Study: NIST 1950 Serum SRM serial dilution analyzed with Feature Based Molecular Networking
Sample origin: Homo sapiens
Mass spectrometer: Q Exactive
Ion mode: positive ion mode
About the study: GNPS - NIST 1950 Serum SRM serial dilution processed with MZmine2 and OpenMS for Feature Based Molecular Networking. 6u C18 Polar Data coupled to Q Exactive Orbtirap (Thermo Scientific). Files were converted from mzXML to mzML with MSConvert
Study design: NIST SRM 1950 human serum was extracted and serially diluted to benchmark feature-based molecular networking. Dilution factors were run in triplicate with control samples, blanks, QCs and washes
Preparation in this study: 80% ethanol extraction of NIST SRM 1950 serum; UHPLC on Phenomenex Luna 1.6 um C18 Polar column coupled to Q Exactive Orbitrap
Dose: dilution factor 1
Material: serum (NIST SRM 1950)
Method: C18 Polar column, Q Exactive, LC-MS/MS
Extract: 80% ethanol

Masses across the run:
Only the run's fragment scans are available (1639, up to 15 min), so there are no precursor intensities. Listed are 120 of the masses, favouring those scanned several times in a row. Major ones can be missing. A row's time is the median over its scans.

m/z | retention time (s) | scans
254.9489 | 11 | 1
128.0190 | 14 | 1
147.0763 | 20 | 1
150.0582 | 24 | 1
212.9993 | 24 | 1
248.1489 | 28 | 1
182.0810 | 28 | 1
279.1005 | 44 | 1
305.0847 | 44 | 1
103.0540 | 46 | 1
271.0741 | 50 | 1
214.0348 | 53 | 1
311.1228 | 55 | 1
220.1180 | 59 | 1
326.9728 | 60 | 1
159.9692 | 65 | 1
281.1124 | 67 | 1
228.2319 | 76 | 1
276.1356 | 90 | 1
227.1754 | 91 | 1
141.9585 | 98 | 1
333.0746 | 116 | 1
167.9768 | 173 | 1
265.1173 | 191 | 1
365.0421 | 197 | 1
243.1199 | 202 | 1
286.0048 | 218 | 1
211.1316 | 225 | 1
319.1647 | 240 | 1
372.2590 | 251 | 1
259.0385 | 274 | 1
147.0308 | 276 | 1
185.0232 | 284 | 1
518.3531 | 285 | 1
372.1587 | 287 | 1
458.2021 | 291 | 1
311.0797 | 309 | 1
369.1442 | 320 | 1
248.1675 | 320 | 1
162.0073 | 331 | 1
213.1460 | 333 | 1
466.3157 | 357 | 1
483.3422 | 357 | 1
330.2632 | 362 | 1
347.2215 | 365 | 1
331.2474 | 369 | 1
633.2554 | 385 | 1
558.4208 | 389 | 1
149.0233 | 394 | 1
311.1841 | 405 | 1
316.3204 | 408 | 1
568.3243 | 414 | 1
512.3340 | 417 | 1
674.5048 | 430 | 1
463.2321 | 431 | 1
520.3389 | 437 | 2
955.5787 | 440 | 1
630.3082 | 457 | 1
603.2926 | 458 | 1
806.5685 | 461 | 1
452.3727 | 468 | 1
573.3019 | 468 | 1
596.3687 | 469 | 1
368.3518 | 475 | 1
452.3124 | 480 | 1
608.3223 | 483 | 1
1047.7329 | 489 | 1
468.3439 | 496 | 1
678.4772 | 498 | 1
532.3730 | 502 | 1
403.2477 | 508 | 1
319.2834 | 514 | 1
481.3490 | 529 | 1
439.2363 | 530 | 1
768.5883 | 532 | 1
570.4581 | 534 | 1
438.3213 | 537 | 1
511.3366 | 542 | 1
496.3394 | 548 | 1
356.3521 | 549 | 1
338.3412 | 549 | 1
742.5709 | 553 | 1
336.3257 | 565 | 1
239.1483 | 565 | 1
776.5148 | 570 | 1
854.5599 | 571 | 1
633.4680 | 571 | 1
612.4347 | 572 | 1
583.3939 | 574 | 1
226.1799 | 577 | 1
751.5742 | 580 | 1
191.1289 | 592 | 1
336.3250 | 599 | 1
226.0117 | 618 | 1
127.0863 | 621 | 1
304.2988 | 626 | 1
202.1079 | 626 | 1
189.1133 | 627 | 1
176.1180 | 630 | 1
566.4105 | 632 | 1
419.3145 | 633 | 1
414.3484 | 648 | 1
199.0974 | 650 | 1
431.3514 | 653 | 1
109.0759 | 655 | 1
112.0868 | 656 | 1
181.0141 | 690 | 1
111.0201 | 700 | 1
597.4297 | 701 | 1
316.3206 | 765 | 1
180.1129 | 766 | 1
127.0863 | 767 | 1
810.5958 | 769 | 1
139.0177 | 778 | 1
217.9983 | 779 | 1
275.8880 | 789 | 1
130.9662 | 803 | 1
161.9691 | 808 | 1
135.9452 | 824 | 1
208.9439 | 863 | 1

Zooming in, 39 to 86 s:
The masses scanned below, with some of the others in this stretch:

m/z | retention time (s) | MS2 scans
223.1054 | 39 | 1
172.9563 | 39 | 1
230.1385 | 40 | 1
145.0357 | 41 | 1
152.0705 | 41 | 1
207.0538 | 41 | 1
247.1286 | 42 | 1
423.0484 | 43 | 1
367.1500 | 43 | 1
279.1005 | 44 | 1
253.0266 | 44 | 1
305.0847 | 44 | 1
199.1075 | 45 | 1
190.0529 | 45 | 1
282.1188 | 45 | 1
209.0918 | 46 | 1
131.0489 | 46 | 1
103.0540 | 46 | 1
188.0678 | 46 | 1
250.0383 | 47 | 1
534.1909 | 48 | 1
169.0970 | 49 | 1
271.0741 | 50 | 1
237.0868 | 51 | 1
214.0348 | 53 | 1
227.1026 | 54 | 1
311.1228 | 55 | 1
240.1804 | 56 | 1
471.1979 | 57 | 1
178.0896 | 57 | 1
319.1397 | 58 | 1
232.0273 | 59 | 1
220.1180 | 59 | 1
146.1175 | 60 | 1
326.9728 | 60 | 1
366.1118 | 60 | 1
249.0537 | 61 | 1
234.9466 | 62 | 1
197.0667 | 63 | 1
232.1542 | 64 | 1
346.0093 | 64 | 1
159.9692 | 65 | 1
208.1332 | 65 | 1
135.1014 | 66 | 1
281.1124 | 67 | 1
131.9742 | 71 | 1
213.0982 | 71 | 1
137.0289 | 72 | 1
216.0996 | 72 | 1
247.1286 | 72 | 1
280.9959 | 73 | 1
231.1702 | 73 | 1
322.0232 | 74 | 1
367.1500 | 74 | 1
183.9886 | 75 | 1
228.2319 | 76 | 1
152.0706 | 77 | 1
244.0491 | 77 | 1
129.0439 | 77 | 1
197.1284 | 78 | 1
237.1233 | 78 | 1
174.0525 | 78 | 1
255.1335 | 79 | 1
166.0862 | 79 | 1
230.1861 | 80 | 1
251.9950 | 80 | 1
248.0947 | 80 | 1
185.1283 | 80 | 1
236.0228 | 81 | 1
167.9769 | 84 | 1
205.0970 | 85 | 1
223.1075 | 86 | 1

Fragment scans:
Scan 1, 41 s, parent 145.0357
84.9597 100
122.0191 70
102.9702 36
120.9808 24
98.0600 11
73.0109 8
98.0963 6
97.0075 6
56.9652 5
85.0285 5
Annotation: Fragments with one fitting formula: 85.0285 C4H5O2+.

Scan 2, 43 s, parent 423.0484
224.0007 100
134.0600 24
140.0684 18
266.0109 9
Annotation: Formula candidates: C11H16N2NaO14+, score 0.10.

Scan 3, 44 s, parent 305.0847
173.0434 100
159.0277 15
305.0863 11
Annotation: Ion C11H14N4NaO5+, likely [M+Na]+ of C11H14N4O5; structure open.
Ranked candidates for C11H14N4O5 [M+Na]+:
- 1-Methylinosine, Cn1cnc2c(ncn2C2OC(CO)C(O)C2O)c1=O: 0.08
- 6-O-methylinosine, COc1ncnc2c1ncn2C1OC(CO)C(O)C1O: 0.03
- none of these: 0.89

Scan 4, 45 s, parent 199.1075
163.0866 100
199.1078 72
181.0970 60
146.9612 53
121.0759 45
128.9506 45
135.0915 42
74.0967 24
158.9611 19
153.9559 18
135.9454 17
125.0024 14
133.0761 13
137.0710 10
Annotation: Ion C9H15N2O3+, likely [M+H]+ of C9H14N2O3; structure open.
Ranked candidates for C9H14N2O3 [M+H]+:
- 2-Methyl-3-(2',3',4'-trihydroxybutyl)pyrazine, Cc1nccnc1CC(O)C(O)CO: 0.25
- 4-(6-methylpyrazin-2-yl)butane-1,2,3-triol, Cc1cncc(CC(O)C(O)CO)n1: 0.17
- none of these: 0.58

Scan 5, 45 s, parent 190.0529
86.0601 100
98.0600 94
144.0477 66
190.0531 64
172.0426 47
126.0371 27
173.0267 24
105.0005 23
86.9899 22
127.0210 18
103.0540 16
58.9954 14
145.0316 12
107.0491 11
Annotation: Tentatively 4-[[(1R)-1-carboxy-2-sulfanylethyl]amino]butanoic acid, O=C(O)CCCNC(CS)C(=O)O (C7H13NO4S, [M+H-H2O]+). Likely class: Carboxylic acids and derivatives.
Ranked candidates:
- 4-[[(1R)-1-carboxy-2-sulfanylethyl]amino]butanoic acid, O=C(O)CCCNC(CS)C(=O)O as [M+H-H2O]+: 0.55
- 2-propanoyl-1,3-thiazolidine-4-carboxylic acid, CCC(=O)C1NC(C(=O)O)CS1 as [M+H]+: 0.05
- none of these: 0.40

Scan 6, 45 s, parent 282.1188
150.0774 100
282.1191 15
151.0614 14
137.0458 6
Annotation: Ion formula probably C11H16N5O4+.

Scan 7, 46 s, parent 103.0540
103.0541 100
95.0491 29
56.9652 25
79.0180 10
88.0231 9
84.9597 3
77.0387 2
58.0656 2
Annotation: Ion formula probably C8H7+. Possibly formed in the source.

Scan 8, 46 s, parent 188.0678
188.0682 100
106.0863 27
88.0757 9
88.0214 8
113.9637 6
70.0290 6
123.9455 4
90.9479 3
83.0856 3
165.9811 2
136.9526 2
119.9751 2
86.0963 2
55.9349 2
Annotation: Composition C9H11NNaO2+; not identified further. Another ion of the same compound would help confirm this.

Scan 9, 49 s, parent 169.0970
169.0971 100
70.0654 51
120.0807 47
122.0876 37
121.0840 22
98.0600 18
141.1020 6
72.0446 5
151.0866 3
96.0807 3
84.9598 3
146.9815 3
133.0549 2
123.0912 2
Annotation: Ion C8H13N2O2+, likely [M+H]+ of C8H12N2O2; structure open.

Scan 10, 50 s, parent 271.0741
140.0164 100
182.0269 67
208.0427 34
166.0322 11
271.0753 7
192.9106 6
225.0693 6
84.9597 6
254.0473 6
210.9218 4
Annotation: [M+H]+ of C11H14N2O4S, probably 3-(Cystein-S-yl)paracetamol, CC(=O)Nc1ccc(O)c(SCC(N)C(=O)O)c1.
Ranked candidates for C11H14N2O4S [M+H]+:
- 3-(Cystein-S-yl)paracetamol, CC(=O)Nc1ccc(O)c(SCC(N)C(=O)O)c1: 0.76
- none of these: 0.24

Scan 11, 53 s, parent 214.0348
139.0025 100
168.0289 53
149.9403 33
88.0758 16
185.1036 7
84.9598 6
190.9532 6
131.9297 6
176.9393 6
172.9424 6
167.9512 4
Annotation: Tentatively 5-((carboxymethyl)-carbamoyl)furan-2-carboxylic acid, O=C(O)CNC(=O)c1ccc(C(=O)O)o1 (C8H7NO6, [M+H]+).
Ranked candidates for C8H7NO6 [M+H]+:
- 5-((carboxymethyl)-carbamoyl)furan-2-carboxylic acid, O=C(O)CNC(=O)c1ccc(C(=O)O)o1: 0.66
- none of these: 0.34

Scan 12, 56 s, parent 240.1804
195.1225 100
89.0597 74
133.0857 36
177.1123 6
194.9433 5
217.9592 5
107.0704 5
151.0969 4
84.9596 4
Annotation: [M+NH4]+ of C10H22O5, probably 3,6,9,12-Tetraoxatetradecan-1-ol, CCOCCOCCOCCOCCO. Likely class: Organooxygen compounds.
Ranked candidates for C10H22O5 [M+NH4]+:
- 3,6,9,12-Tetraoxatetradecan-1-ol, CCOCCOCCOCCOCCO: 0.73
- none of these: 0.27

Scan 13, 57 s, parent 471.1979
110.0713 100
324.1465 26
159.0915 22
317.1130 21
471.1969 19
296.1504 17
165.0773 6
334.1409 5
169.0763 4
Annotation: [M+H]+ of C22H26N6O6; probably NC(Cc1cnc[nH]1)C(=O)NC(Cc1c[nH]c2ccccc12)C(=O)NC(CCC(=O)O)C(=O)O or a near isomer.

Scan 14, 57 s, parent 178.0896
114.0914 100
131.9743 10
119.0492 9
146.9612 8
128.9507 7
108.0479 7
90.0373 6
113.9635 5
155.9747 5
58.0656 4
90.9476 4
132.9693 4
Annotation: Ion formula probably C7H16NO2S+. The call may need more than this one scan.

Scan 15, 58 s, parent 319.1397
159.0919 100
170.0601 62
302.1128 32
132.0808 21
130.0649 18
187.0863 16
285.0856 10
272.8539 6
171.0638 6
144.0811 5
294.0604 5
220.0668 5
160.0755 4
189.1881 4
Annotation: [M+H]+ of C15H18N4O4; probably Trp-Asn, NC(=O)CC(NC(=O)C(N)Cc1c[nH]c2ccccc12)C(=O)O or a near isomer. Likely class: Carboxylic acids and derivatives.

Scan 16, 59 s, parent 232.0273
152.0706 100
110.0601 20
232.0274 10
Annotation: [M+H]+ of C8H9NO5S: Paracetamol sulfate, CC(=O)Nc1ccc(OS(=O)(=O)O)cc1. Likely class: Organic sulfuric acids and derivatives.
Ranked candidates for C8H9NO5S [M+H]+:
- Paracetamol sulfate, CC(=O)Nc1ccc(OS(=O)(=O)O)cc1: 0.91
- none of these: 0.09

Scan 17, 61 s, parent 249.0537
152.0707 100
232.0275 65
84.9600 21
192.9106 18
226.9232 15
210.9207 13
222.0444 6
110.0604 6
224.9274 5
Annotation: Appears at about the same time as scan 16, and together they fit one molecule, C8H9NO5S, as [M+H]+ there and [M+NH4]+ here. Tentatively Paracetamol sulfate, CC(=O)Nc1ccc(OS(=O)(=O)O)cc1 (C8H9NO5S, [M+NH4]+). Another ion of the same compound would help confirm this.

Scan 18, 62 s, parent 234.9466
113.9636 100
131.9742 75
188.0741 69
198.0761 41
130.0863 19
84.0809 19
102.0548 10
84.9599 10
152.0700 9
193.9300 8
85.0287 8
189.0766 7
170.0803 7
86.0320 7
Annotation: Unknown.

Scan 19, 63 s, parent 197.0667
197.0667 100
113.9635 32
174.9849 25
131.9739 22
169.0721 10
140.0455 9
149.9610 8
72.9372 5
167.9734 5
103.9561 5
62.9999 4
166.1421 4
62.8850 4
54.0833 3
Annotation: Ion formula probably C7H9N4O3+. The call may need more than this one scan.

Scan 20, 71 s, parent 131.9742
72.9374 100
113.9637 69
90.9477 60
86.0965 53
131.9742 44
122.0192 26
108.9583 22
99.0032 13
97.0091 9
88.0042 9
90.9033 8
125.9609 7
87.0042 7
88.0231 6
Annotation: Probably not a sample metabolite as such: iron adduct ion, FeC2H6NO2+.

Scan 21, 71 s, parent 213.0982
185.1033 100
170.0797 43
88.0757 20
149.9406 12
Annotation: Tentatively CN(C=O)c1c(N)n(C)c(=O)n(C)c1=O (C8H12N4O3, [M+H]+). Likely class: Diazines.
Ranked candidates for C8H12N4O3 [M+H]+:
- CN(C=O)c1c(N)n(C)c(=O)n(C)c1=O: 0.70
- none of these: 0.30

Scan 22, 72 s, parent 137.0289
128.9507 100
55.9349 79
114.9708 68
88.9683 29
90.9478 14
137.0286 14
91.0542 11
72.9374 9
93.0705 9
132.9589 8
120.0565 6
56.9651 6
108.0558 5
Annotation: Reads as inorganic or metal-containing ion.

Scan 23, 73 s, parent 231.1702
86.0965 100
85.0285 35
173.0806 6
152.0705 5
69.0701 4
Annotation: Ion C11H23N2O3+, likely [M+H]+ of C11H22N2O3; structure open.
Ranked candidates for C11H22N2O3 [M+H]+:
- H-Ile-Val-OH, CCC(C)C(N)C(=O)NC(C(=O)O)C(C)C: 0.11
- Leucylvaline, CC(C)CC(N)C(=O)NC(C(=O)O)C(C)C: 0.05
- none of these: 0.84

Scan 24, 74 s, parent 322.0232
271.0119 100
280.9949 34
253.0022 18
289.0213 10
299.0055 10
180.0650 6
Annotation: Formula candidates: C10H12NO9S+, score 0.23.

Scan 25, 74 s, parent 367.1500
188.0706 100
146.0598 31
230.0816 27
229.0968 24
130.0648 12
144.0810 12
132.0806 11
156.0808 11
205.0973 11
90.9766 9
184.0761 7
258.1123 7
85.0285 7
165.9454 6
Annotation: Ion C17H23N2O7+, likely [M+H]+ of C17H22N2O7; structure open.
Ranked candidates for C17H22N2O7 [M+H]+:
- Tryptophan 2-C-mannoside, NC(Cc1c(C2OC(CO)C(O)C(O)C2O)[nH]c2ccccc12)C(=O)O: 0.11
- 1-beta-D-Glucopyranosyl-L-tryptophan, NC(Cc1cn(C2OC(CO)C(O)C(O)C2O)c2ccccc12)C(=O)O: 0.06
- none of these: 0.83

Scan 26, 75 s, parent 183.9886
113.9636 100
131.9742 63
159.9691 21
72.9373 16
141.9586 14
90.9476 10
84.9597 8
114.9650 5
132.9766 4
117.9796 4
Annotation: Reads as inorganic or metal-containing ion.

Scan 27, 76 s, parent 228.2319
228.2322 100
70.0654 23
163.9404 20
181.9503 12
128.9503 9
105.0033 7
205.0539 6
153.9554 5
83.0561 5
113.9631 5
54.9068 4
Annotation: Ion formula probably C14H30NO+. The call may need more than this one scan.

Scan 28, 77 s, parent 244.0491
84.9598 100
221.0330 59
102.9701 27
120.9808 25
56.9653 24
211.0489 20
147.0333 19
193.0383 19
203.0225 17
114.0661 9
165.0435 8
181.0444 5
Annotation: Probably not a sample metabolite as such: calcium adduct ion, CaC8H14NO5+.

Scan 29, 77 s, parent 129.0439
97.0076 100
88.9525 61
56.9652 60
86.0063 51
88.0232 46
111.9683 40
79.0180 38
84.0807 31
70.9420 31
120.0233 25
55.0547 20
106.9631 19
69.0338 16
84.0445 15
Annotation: Fragments with one fitting formula: 84.0445 C4H6NO+, 69.0338 C4H5O+, 55.0547 C4H7+.

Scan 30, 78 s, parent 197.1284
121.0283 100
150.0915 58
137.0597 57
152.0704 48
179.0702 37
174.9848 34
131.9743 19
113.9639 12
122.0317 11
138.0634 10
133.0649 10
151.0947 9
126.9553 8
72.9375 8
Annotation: Losses from the precursor: C2H7N to 152.0704. Fragments with one fitting formula: 152.0704 C8H10NO2+, 150.0915 C9H12NO+.

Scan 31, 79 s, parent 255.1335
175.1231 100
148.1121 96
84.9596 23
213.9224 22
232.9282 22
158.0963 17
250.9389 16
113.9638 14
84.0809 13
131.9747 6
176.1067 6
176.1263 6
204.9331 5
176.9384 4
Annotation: Tentatively pyrraline, NC(CCCCn1c(C=O)ccc1CO)C(=O)O (C12H18N2O4, [M+H]+).
Ranked candidates for C12H18N2O4 [M+H]+:
- pyrraline, NC(CCCCn1c(C=O)ccc1CO)C(=O)O: 0.65
- none of these: 0.35

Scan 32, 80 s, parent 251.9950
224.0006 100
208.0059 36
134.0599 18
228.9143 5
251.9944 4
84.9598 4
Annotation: Formula candidates: C10H6NO5S+, score 0.15. Losses from the precursor: CO to 224.0006, CO2 to 208.0059.

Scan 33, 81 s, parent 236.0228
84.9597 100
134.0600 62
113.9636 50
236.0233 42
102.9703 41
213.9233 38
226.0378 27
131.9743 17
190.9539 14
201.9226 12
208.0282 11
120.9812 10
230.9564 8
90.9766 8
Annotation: Losses from the precursor: CO to 208.0282.

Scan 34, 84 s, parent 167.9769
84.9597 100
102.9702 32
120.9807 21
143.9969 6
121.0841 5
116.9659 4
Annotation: Reads as inorganic or metal-containing ion.

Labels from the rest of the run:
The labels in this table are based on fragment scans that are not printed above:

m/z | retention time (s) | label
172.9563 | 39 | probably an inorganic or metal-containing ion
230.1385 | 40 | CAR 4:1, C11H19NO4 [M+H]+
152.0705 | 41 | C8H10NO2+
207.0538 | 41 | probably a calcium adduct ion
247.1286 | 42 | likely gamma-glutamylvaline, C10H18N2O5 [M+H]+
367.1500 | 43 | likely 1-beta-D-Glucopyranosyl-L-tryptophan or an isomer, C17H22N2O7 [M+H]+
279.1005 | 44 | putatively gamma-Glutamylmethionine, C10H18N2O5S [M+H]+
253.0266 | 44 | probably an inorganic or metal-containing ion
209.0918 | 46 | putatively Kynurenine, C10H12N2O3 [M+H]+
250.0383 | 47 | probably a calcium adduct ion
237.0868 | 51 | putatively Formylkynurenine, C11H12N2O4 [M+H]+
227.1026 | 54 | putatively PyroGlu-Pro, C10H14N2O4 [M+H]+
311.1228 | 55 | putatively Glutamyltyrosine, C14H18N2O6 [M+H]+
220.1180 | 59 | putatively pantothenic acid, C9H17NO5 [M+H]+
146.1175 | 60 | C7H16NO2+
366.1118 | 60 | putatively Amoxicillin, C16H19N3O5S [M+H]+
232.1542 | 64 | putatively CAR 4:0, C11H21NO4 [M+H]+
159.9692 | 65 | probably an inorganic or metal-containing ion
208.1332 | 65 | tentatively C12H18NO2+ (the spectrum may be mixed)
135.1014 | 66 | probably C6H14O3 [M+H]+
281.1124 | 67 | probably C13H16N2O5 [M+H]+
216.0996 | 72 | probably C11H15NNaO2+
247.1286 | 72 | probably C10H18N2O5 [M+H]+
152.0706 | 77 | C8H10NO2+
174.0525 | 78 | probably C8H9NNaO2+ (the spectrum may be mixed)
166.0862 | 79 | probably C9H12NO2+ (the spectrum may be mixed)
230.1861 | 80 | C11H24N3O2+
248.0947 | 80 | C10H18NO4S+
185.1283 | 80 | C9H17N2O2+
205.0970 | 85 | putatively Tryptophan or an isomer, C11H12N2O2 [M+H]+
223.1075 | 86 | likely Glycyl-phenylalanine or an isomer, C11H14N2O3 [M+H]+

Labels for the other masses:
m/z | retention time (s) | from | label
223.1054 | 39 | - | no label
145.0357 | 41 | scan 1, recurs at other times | no label (perhaps background, or a peak's tail)
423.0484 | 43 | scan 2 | no label
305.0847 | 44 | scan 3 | probably C11H14N4O5 [M+Na]+
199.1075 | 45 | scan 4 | probably C9H14N2O3 [M+H]+
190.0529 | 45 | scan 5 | tentatively 4-[[(1R)-1-carboxy-2-sulfanylethyl]amino]butanoic acid, C7H13NO4S [M+H-H2O]+
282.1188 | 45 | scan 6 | tentatively C11H16N5O4+
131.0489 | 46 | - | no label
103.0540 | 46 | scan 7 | tentatively C8H7+
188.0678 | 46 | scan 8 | probably C9H11NNaO2+
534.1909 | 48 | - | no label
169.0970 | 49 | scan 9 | probably C8H12N2O2 [M+H]+
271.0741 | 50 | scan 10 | likely 3-(Cystein-S-yl)paracetamol, C11H14N2O4S [M+H]+
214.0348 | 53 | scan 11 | tentatively 5-((carboxymethyl)-carbamoyl)furan-2-carboxylic acid, C8H7NO6 [M+H]+
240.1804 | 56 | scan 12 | likely 3,6,9,12-Tetraoxatetradecan-1-ol, C10H22O5 [M+NH4]+, usually a lab contaminant
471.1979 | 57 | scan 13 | likely NC(Cc1cnc[nH]1)C(=O)NC(Cc1c[nH]c2ccccc12)C(=O)NC(CCC(=O)O)C(=O)O or an isomer, C22H26N6O6 [M+H]+
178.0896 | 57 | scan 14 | tentatively C7H16NO2S+
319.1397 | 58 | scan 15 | likely Trp-Asn or an isomer, C15H18N4O4 [M+H]+
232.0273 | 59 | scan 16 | Paracetamol sulfate, C8H9NO5S [M+H]+
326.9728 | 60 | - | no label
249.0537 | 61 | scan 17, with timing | probably [M+NH4]+ of the molecule that gives 232.0273 (Paracetamol sulfate)
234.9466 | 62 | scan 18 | no label
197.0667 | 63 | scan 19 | tentatively C7H9N4O3+
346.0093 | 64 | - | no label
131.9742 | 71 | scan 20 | probably an iron adduct ion
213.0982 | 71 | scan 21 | tentatively CN(C=O)c1c(N)n(C)c(=O)n(C)c1=O, C8H12N4O3 [M+H]+
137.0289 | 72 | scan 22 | probably an inorganic or metal-containing ion
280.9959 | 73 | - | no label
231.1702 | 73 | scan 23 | probably C11H22N2O3 [M+H]+
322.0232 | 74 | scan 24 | no label
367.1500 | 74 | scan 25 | probably C17H22N2O7 [M+H]+
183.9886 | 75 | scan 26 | probably an inorganic or metal-containing ion
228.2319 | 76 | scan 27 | tentatively C14H30NO+
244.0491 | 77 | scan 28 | probably a calcium adduct ion
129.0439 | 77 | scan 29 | no label
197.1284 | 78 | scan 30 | no label
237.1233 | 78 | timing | probably [M+H-H2O]+ of the molecule that gives 255.1335 (tentatively pyrraline)
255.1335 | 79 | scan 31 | tentatively pyrraline, C12H18N2O4 [M+H]+
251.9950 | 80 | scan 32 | no label
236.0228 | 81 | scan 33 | no label
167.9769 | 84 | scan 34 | probably an inorganic or metal-containing ion

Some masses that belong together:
- At 59 s, 2 masses probably come from one molecule, Paracetamol sulfate (C8H9NO5S): 232.0273 [M+H]+ and 249.0537 [M+NH4]+.
- At 79 s, 2 masses probably come from one molecule, tentatively pyrraline (C12H18N2O4): 255.1335 [M+H]+ and 237.1233 [M+H-H2O]+.